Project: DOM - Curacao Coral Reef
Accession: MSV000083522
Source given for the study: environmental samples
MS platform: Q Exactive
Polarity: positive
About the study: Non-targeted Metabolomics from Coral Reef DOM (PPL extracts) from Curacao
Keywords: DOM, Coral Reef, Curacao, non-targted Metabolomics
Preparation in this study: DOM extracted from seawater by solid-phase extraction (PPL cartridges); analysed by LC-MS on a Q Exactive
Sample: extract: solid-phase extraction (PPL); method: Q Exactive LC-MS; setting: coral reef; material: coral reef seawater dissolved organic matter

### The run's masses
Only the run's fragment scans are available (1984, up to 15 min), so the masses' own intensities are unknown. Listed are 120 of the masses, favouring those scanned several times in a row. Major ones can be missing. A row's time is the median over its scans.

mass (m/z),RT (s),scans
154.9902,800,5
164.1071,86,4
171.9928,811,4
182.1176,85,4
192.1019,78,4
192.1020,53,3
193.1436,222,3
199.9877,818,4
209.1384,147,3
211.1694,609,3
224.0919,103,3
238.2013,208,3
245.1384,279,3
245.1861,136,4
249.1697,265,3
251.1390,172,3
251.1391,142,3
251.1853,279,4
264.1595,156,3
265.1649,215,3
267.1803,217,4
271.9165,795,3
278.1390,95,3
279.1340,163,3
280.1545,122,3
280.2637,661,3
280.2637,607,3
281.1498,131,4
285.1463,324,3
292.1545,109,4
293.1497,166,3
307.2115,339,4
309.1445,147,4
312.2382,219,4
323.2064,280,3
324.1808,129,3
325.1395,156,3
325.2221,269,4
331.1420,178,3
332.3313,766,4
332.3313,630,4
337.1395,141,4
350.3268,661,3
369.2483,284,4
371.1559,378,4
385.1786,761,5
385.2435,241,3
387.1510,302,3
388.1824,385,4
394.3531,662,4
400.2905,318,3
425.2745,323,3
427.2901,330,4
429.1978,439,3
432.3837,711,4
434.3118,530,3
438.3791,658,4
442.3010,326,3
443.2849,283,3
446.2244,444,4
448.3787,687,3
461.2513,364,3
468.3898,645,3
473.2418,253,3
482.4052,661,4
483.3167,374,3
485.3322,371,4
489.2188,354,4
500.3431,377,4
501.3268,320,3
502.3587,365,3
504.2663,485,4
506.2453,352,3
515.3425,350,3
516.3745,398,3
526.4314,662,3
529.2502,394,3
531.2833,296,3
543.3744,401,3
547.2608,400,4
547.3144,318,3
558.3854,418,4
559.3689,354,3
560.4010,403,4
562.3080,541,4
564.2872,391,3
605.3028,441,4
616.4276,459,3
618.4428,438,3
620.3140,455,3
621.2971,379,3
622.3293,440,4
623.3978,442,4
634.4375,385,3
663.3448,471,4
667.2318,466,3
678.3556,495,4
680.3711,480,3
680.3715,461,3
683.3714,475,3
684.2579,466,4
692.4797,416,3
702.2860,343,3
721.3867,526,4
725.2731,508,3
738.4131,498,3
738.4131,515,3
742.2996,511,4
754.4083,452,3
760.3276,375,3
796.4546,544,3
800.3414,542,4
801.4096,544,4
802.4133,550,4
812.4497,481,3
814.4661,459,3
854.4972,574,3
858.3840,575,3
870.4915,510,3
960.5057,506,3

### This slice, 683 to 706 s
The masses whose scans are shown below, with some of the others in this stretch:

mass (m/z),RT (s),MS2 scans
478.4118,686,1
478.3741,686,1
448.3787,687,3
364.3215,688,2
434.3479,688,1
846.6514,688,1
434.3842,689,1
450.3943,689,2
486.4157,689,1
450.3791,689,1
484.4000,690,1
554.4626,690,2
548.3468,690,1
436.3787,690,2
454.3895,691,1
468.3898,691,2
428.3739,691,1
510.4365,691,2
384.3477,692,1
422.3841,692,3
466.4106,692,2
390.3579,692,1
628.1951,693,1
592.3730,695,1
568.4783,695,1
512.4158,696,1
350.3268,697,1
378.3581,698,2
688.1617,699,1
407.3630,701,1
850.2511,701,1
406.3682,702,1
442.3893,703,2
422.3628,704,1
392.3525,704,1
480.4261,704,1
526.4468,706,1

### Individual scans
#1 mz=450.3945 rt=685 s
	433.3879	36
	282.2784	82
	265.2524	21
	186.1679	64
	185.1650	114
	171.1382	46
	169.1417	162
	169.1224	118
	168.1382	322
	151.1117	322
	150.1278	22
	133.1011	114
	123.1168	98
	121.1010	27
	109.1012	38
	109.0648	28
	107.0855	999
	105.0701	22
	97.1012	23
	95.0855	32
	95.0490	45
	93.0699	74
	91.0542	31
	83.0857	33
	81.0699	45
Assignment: Ion formula probably C28H52NO3+. Confidence 0.81.
Annotated peaks: 81.0699 C6H9+; 93.0699 C7H9+; 95.0490 C6H7O+; 107.0855 C8H11+; 123.1168 C9H15+; 133.1011 C10H13+; 151.1117 C10H15O+; 168.1382 C10H18NO+; 169.1224 C10H17O2+; 171.1382 C10H19O2+; 282.2784 C18H36NO+

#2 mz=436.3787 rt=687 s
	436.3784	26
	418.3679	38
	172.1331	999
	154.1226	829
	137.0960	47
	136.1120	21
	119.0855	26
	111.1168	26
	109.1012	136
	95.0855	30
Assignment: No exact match. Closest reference: FA 18:1 amide of gamma-aminobutyric acid ([M+H]+ 368.3159), shifted by +68.0626 (+C5H8). So [M+H]+ of C27H49NO3. The link is tentative.
Annotated peaks: 95.0855 C7H11+; 109.1012 C8H13+; 111.1168 C8H15+; 154.1226 C9H16NO+; 172.1331 C9H18NO2+; 436.3784 C27H50NO3+ (precursor)

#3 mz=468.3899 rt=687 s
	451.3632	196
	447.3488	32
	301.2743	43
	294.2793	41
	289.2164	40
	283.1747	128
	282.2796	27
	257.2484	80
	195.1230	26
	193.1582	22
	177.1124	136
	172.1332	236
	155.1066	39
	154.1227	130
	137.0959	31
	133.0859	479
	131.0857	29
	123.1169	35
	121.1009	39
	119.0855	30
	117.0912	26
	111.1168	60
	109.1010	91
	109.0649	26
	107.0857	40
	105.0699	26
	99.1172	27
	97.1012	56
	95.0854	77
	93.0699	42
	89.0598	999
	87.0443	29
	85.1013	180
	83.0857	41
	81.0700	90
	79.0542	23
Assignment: Composition C24H54NO7+; not identified further. Another ion of the same compound would help confirm this. Confidence 0.93.
Annotated peaks: 81.0700 C6H9+; 83.0857 C6H11+; 85.1013 C6H13+; 93.0699 C7H9+; 95.0854 C7H11+; 97.1012 C7H13+; 107.0857 C8H11+; 109.1010 C8H13+; 111.1168 C8H15+; 154.1227 C9H16NO+; 172.1332 C9H18NO2+; 257.2484 C16H33O2+; 283.1747 C12H27O7+; 451.3632 C24H51O7+ (loss of NH3)

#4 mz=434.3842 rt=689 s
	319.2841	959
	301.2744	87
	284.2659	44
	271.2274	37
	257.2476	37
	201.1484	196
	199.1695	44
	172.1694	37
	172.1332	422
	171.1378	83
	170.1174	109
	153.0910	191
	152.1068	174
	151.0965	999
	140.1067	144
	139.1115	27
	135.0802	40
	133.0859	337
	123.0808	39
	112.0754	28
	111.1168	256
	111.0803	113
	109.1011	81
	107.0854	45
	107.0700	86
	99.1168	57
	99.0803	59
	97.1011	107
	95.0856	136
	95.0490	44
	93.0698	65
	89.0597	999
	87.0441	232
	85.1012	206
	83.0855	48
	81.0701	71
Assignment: Composition C24H52NO5+; not identified further. Confidence 0.97.
Annotated peaks: 81.0701 C6H9+; 83.0855 C6H11+; 85.1012 C6H13+; 87.0441 C4H7O2+; 93.0698 C7H9+; 95.0490 C6H7O+; 95.0856 C7H11+; 97.1011 C7H13+; 99.0803 C6H11O+; 99.1168 C7H15+; 107.0700 C4H11O3+; 107.0854 C8H11+; 109.1011 C8H13+; 111.0803 C7H11O+; 111.1168 C8H15+; 151.0965 C6H15O4+; 152.1068 C9H14NO+; 153.0910 C9H13O2+; 170.1174 C9H16NO2+; 171.1378 C10H19O2+; 172.1332 C9H18NO2+; 199.1695 C12H23O2+; 201.1484 C11H21O3+; 301.2744 C18H37O3+; 319.2841 C18H39O4+

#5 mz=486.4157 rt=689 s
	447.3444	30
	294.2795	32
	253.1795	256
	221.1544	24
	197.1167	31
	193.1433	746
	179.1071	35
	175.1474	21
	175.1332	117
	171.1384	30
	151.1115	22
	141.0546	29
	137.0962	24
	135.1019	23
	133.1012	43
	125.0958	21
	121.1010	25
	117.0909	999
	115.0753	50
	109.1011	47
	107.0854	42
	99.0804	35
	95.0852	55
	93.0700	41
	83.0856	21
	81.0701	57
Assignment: Formula only (level 4): ion C28H56NO5+; adduct uncertain.
Annotated peaks: 81.0701 C6H9+; 93.0700 C7H9+; 95.0852 C7H11+; 107.0854 C8H11+; 109.1011 C8H13+; 115.0753 C6H11O2+; 117.0909 C6H13O2+; 133.1012 C10H13+; 175.1332 C9H19O3+; 193.1433 C9H21O4+; 253.1795 C15H25O3+

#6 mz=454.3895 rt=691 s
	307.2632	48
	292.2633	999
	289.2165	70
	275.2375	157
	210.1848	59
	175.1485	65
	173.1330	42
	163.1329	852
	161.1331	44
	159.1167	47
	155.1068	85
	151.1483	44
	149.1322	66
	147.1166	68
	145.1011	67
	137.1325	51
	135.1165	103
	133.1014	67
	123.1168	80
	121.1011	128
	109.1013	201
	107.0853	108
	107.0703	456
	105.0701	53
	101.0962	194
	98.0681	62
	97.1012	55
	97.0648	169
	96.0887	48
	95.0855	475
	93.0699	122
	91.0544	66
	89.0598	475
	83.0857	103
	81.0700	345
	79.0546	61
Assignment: Ion formula probably C27H52NO4+. Confidence 0.85.
Annotated peaks: 79.0546 C6H7+; 81.0700 C6H9+; 83.0857 C6H11+; 91.0544 C7H7+; 93.0699 C7H9+; 95.0855 C7H11+; 97.0648 C6H9O+; 97.1012 C7H13+; 101.0962 C6H13O+; 105.0701 C8H9+; 107.0703 C4H11O3+; 107.0853 C8H11+; 109.1013 C8H13+; 121.1011 C9H13+; 123.1168 C9H15+; 133.1014 C10H13+; 135.1165 C10H15+; 137.1325 C10H17+; 145.1011 C11H13+; 147.1166 C11H15+; 149.1322 C11H17+; 151.1483 C11H19+; 155.1068 C9H15O2+; 159.1167 C12H15+; 161.1331 C12H17+; 163.1329 C8H19O3+; 173.1330 C13H17+; 175.1485 C13H19+; 210.1848 C13H24NO+; 292.2633 C19H34NO+; 307.2632 C20H35O2+

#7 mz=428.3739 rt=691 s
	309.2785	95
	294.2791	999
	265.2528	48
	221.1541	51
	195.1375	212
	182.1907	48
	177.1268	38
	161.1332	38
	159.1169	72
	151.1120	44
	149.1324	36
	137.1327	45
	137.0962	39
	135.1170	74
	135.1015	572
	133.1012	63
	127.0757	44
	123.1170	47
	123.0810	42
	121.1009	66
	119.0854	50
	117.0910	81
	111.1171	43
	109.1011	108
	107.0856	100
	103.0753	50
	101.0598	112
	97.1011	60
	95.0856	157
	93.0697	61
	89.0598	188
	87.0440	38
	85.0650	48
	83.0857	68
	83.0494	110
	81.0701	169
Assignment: Ion formula probably C25H50NO4+. This scan alone may not settle the call. Confidence 0.71.
Annotated peaks: 81.0701 C6H9+; 83.0494 C5H7O+; 83.0857 C6H11+; 85.0650 C5H9O+; 93.0697 C7H9+; 95.0856 C7H11+; 97.1011 C7H13+; 101.0598 C5H9O2+; 103.0753 C5H11O2+; 107.0856 C8H11+; 109.1011 C8H13+; 111.1171 C8H15+; 117.0910 C6H13O2+; 119.0854 C9H11+; 121.1009 C9H13+; 123.0810 C8H11O+; 123.1170 C9H15+; 127.0757 C7H11O2+; 133.1012 C10H13+; 135.1015 C6H15O3+; 135.1170 C10H15+; 137.1327 C10H17+; 151.1120 C10H15O+; 159.1169 C12H15+; 182.1907 C12H24N+; 195.1375 C12H19O2+; 221.1541 C14H21O2+; 265.2528 C18H33O+; 294.2791 C19H36NO+; 309.2785 C20H37O2+

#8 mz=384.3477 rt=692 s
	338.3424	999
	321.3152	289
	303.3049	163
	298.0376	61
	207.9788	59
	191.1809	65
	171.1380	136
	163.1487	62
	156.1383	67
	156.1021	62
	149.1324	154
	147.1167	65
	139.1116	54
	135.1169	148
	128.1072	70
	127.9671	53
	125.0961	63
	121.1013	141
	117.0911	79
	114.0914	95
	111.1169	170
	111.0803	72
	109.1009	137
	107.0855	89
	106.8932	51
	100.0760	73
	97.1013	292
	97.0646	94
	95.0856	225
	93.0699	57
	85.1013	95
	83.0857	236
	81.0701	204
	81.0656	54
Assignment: Likely formula C23H45NO3 ([M+H]+, ion C23H46NO3+). Confidence 0.95.
Annotated peaks: 81.0701 C6H9+; 83.0857 C6H11+; 85.1013 C6H13+; 93.0699 C7H9+; 95.0856 C7H11+; 97.0646 C6H9O+; 97.1013 C7H13+; 100.0760 C5H10NO+; 107.0855 C8H11+; 109.1009 C8H13+; 111.0803 C7H11O+; 111.1169 C8H15+; 114.0914 C6H12NO+; 117.0911 C6H13O2+; 121.1013 C9H13+; 125.0961 C8H13O+; 128.1072 C7H14NO+; 135.1169 C10H15+; 139.1116 C9H15O+; 147.1167 C11H15+; 149.1324 C11H17+; 156.1021 C8H14NO2+; 156.1383 C9H18NO+; 163.1487 C12H19+; 171.1380 C10H19O2+; 303.3049 C22H39+; 321.3152 C22H41O+ (loss of CH5NO2); 338.3424 C22H44NO+ (loss of CH2O2)
Candidates for C23H45NO3 [M+H]+, with the chance of each: 23-amino-23-oxotricosanoic acid, NC(=O)CCCCCCCCCCCCCCCCCCCCCC(=O)O (0.14); other (0.86)

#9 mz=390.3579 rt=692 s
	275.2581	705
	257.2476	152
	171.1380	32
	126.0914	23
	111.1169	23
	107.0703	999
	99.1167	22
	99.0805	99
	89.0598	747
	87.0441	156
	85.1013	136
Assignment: Ion formula probably C22H48NO4+. Confidence 0.86.
Annotated peaks: 85.1013 C6H13+; 87.0441 C4H7O2+; 99.0805 C6H11O+; 107.0703 C4H11O3+; 257.2476 C16H33O2+; 275.2581 C16H35O3+

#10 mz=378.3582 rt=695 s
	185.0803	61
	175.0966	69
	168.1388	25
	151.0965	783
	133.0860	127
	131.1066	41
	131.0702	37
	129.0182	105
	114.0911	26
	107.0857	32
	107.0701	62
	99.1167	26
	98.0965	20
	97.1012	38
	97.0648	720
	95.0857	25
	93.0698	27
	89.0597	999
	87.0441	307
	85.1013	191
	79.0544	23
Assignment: Likely formula C21H44O4 ([M+NH4]+, ion C21H48NO4+). Confidence 0.90.
Annotated peaks: 85.1013 C6H13+; 87.0441 C4H7O2+; 97.0648 C6H9O+; 107.0701 C4H11O3+; 131.1066 C7H15O2+; 151.0965 C6H15O4+
Candidates for C21H44O4 [M+NH4]+, with the chance of each: 2-[2-(2-pentadecoxyethoxy)ethoxy]ethanol, CCCCCCCCCCCCCCCOCCOCCOCCO (0.46); other (0.54)

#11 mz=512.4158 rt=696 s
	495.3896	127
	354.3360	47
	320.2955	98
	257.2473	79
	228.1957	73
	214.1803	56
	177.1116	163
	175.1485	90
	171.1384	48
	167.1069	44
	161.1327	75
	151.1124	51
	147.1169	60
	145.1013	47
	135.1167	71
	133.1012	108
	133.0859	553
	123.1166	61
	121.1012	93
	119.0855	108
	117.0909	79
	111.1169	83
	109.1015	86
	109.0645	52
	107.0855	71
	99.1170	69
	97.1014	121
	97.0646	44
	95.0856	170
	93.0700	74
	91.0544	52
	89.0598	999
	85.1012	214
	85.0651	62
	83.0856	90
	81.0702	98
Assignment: Ion formula probably C26H58NO8+. Confidence 0.63.
Annotated peaks: 81.0702 C6H9+; 83.0856 C6H11+; 85.0651 C5H9O+; 85.1012 C6H13+; 89.0598 C4H9O2+; 91.0544 C7H7+; 93.0700 C7H9+; 95.0856 C7H11+; 97.0646 C6H9O+; 97.1014 C7H13+; 99.1170 C7H15+; 107.0855 C8H11+; 109.0645 C7H9O+; 109.1015 C8H13+; 111.1169 C8H15+; 117.0909 C6H13O2+; 119.0855 C9H11+; 121.1012 C9H13+; 123.1166 C9H15+; 133.0859 C6H13O3+; 133.1012 C10H13+; 135.1167 C10H15+; 145.1013 C11H13+; 147.1169 C11H15+; 151.1124 C10H15O+; 161.1327 C12H17+; 167.1069 C10H15O2+; 171.1384 C10H19O2+; 175.1485 C13H19+; 177.1116 C8H17O4+; 214.1803 C12H24NO2+; 228.1957 C13H26NO2+; 257.2473 C16H33O2+; 495.3896 C26H55O8+ (loss of NH3)
Candidates for C26H54O8 [M+NH4]+, with the chance of each: Dodecylheptaglycol, CCCCCCCCCCCCOCCOCCOCCOCCOCCOCCOCCO (0.20); other (0.80)

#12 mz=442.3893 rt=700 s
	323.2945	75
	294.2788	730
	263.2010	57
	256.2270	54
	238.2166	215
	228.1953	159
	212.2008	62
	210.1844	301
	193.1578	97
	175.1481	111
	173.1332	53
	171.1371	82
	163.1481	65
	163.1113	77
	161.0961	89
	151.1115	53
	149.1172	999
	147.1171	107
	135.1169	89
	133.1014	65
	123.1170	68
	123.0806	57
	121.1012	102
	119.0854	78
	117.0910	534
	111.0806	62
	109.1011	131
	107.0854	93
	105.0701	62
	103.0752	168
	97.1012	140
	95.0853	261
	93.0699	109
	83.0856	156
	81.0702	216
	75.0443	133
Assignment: Ion formula probably C26H52NO4+. Confidence 0.88.
Annotated peaks: 75.0443 C3H7O2+; 81.0702 C6H9+; 83.0856 C6H11+; 93.0699 C7H9+; 95.0853 C7H11+; 97.1012 C7H13+; 103.0752 C5H11O2+; 105.0701 C8H9+; 107.0854 C8H11+; 109.1011 C8H13+; 111.0806 C7H11O+; 117.0910 C6H13O2+; 119.0854 C9H11+; 121.1012 C9H13+; 123.0806 C8H11O+; 123.1170 C9H15+; 133.1014 C10H13+; 135.1169 C10H15+; 147.1171 C11H15+; 149.1172 C7H17O3+; 151.1115 C10H15O+; 161.0961 C11H13O+; 163.1113 C11H15O+; 163.1481 C12H19+; 171.1371 C10H19O2+; 173.1332 C13H17+; 175.1481 C13H19+; 193.1578 C13H21O+; 210.1844 C13H24NO+; 212.2008 C13H26NO+; 228.1953 C13H26NO2+; 238.2166 C15H28NO+; 256.2270 C15H30NO2+; 294.2788 C19H36NO+; 323.2945 C21H39O2+

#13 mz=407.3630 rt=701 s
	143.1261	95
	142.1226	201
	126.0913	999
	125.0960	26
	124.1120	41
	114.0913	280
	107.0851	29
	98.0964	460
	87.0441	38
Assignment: Composition C25H47N2O2+; not identified further. Confidence 0.99.
Annotated peaks: 98.0964 C6H12N+; 114.0913 C6H12NO+; 124.1120 C8H14N+; 126.0913 C7H12NO+; 142.1226 C8H16NO+

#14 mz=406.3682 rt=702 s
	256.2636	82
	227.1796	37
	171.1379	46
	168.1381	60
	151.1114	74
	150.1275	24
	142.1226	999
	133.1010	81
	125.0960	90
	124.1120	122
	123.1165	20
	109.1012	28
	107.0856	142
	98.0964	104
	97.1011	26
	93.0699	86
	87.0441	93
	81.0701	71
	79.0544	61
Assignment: Composition C26H48NO2+; not identified further. Confidence 0.98.
Annotated peaks: 79.0544 C6H7+; 81.0701 C6H9+; 87.0441 C4H7O2+; 93.0699 C7H9+; 98.0964 C6H12N+; 107.0856 C8H11+; 124.1120 C8H14N+; 125.0960 C8H13O+; 133.1010 C10H13+; 142.1226 C8H16NO+; 151.1114 C10H15O+; 168.1381 C10H18NO+; 171.1379 C10H19O2+; 256.2636 C16H34NO+

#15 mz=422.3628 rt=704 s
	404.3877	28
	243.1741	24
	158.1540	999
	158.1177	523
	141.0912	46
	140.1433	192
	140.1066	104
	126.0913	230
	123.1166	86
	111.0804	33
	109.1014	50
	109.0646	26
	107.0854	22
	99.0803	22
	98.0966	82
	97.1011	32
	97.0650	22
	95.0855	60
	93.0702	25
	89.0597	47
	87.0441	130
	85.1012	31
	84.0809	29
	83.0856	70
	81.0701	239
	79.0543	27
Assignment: Likely formula C26H47NO3 ([M+H]+, ion C26H48NO3+). Confidence 0.86.
Annotated peaks: 81.0701 C6H9+; 83.0856 C6H11+; 87.0441 C4H7O2+; 95.0855 C7H11+; 98.0966 C6H12N+; 109.1014 C8H13+; 123.1166 C9H15+; 126.0913 C7H12NO+; 140.1066 C8H14NO+; 140.1433 C9H18N+; 141.0912 C8H13O2+; 158.1177 C8H16NO2+; 158.1540 C9H20NO+

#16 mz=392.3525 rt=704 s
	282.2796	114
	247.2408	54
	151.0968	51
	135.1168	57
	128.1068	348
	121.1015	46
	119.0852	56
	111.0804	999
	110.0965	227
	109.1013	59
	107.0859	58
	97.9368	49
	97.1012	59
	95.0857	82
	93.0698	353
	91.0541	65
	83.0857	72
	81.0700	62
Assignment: Composition C25H46NO2+; not identified further. Confidence 0.93.
Annotated peaks: 81.0700 C6H9+; 83.0857 C6H11+; 91.0541 C7H7+; 93.0698 C7H9+; 95.0857 C7H11+; 97.1012 C7H13+; 107.0859 C8H11+; 109.1013 C8H13+; 110.0965 C7H12N+; 111.0804 C7H11O+; 119.0852 C9H11+; 121.1015 C9H13+; 128.1068 C7H14NO+; 135.1168 C10H15+; 282.2796 C18H36NO+

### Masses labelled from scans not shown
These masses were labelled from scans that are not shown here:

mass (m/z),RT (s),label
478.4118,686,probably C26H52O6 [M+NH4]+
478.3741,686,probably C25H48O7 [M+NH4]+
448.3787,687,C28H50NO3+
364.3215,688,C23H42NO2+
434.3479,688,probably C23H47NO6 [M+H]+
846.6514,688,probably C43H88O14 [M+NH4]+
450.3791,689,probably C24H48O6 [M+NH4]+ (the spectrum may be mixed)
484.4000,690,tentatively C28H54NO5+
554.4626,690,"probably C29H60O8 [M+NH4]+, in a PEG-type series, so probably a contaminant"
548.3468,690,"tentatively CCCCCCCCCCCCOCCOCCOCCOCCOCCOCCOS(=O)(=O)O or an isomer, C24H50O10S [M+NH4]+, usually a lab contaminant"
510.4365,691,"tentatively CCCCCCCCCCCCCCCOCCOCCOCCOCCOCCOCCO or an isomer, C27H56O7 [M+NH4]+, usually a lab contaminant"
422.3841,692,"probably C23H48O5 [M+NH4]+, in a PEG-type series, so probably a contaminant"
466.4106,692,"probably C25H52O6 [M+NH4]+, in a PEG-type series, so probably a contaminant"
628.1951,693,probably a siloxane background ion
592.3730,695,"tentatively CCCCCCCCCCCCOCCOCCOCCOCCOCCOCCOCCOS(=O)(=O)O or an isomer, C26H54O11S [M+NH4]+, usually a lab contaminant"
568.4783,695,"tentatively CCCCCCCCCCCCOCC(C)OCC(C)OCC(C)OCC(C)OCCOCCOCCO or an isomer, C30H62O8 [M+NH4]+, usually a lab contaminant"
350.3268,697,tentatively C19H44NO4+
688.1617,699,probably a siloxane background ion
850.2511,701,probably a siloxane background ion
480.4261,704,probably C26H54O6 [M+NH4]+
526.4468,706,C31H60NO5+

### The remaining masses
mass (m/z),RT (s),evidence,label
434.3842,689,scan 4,C24H52NO5+
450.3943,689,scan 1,tentatively C28H52NO3+
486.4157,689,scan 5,C28H56NO5+
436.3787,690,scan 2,probably C27H49NO3 [M+H]+
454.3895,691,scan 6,tentatively C27H52NO4+
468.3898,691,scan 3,probably C24H54NO7+
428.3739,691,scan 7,tentatively C25H50NO4+
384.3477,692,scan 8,probably C23H45NO3 [M+H]+
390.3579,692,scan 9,tentatively C22H48NO4+
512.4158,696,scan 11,tentatively C26H58NO8+
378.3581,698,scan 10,"probably C21H44O4 [M+NH4]+, in a PEG-type series, so probably a contaminant"
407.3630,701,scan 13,C25H47N2O2+
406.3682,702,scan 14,C26H48NO2+
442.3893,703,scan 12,tentatively C26H52NO4+
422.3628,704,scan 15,probably C26H47NO3 [M+H]+
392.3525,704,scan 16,C25H46NO2+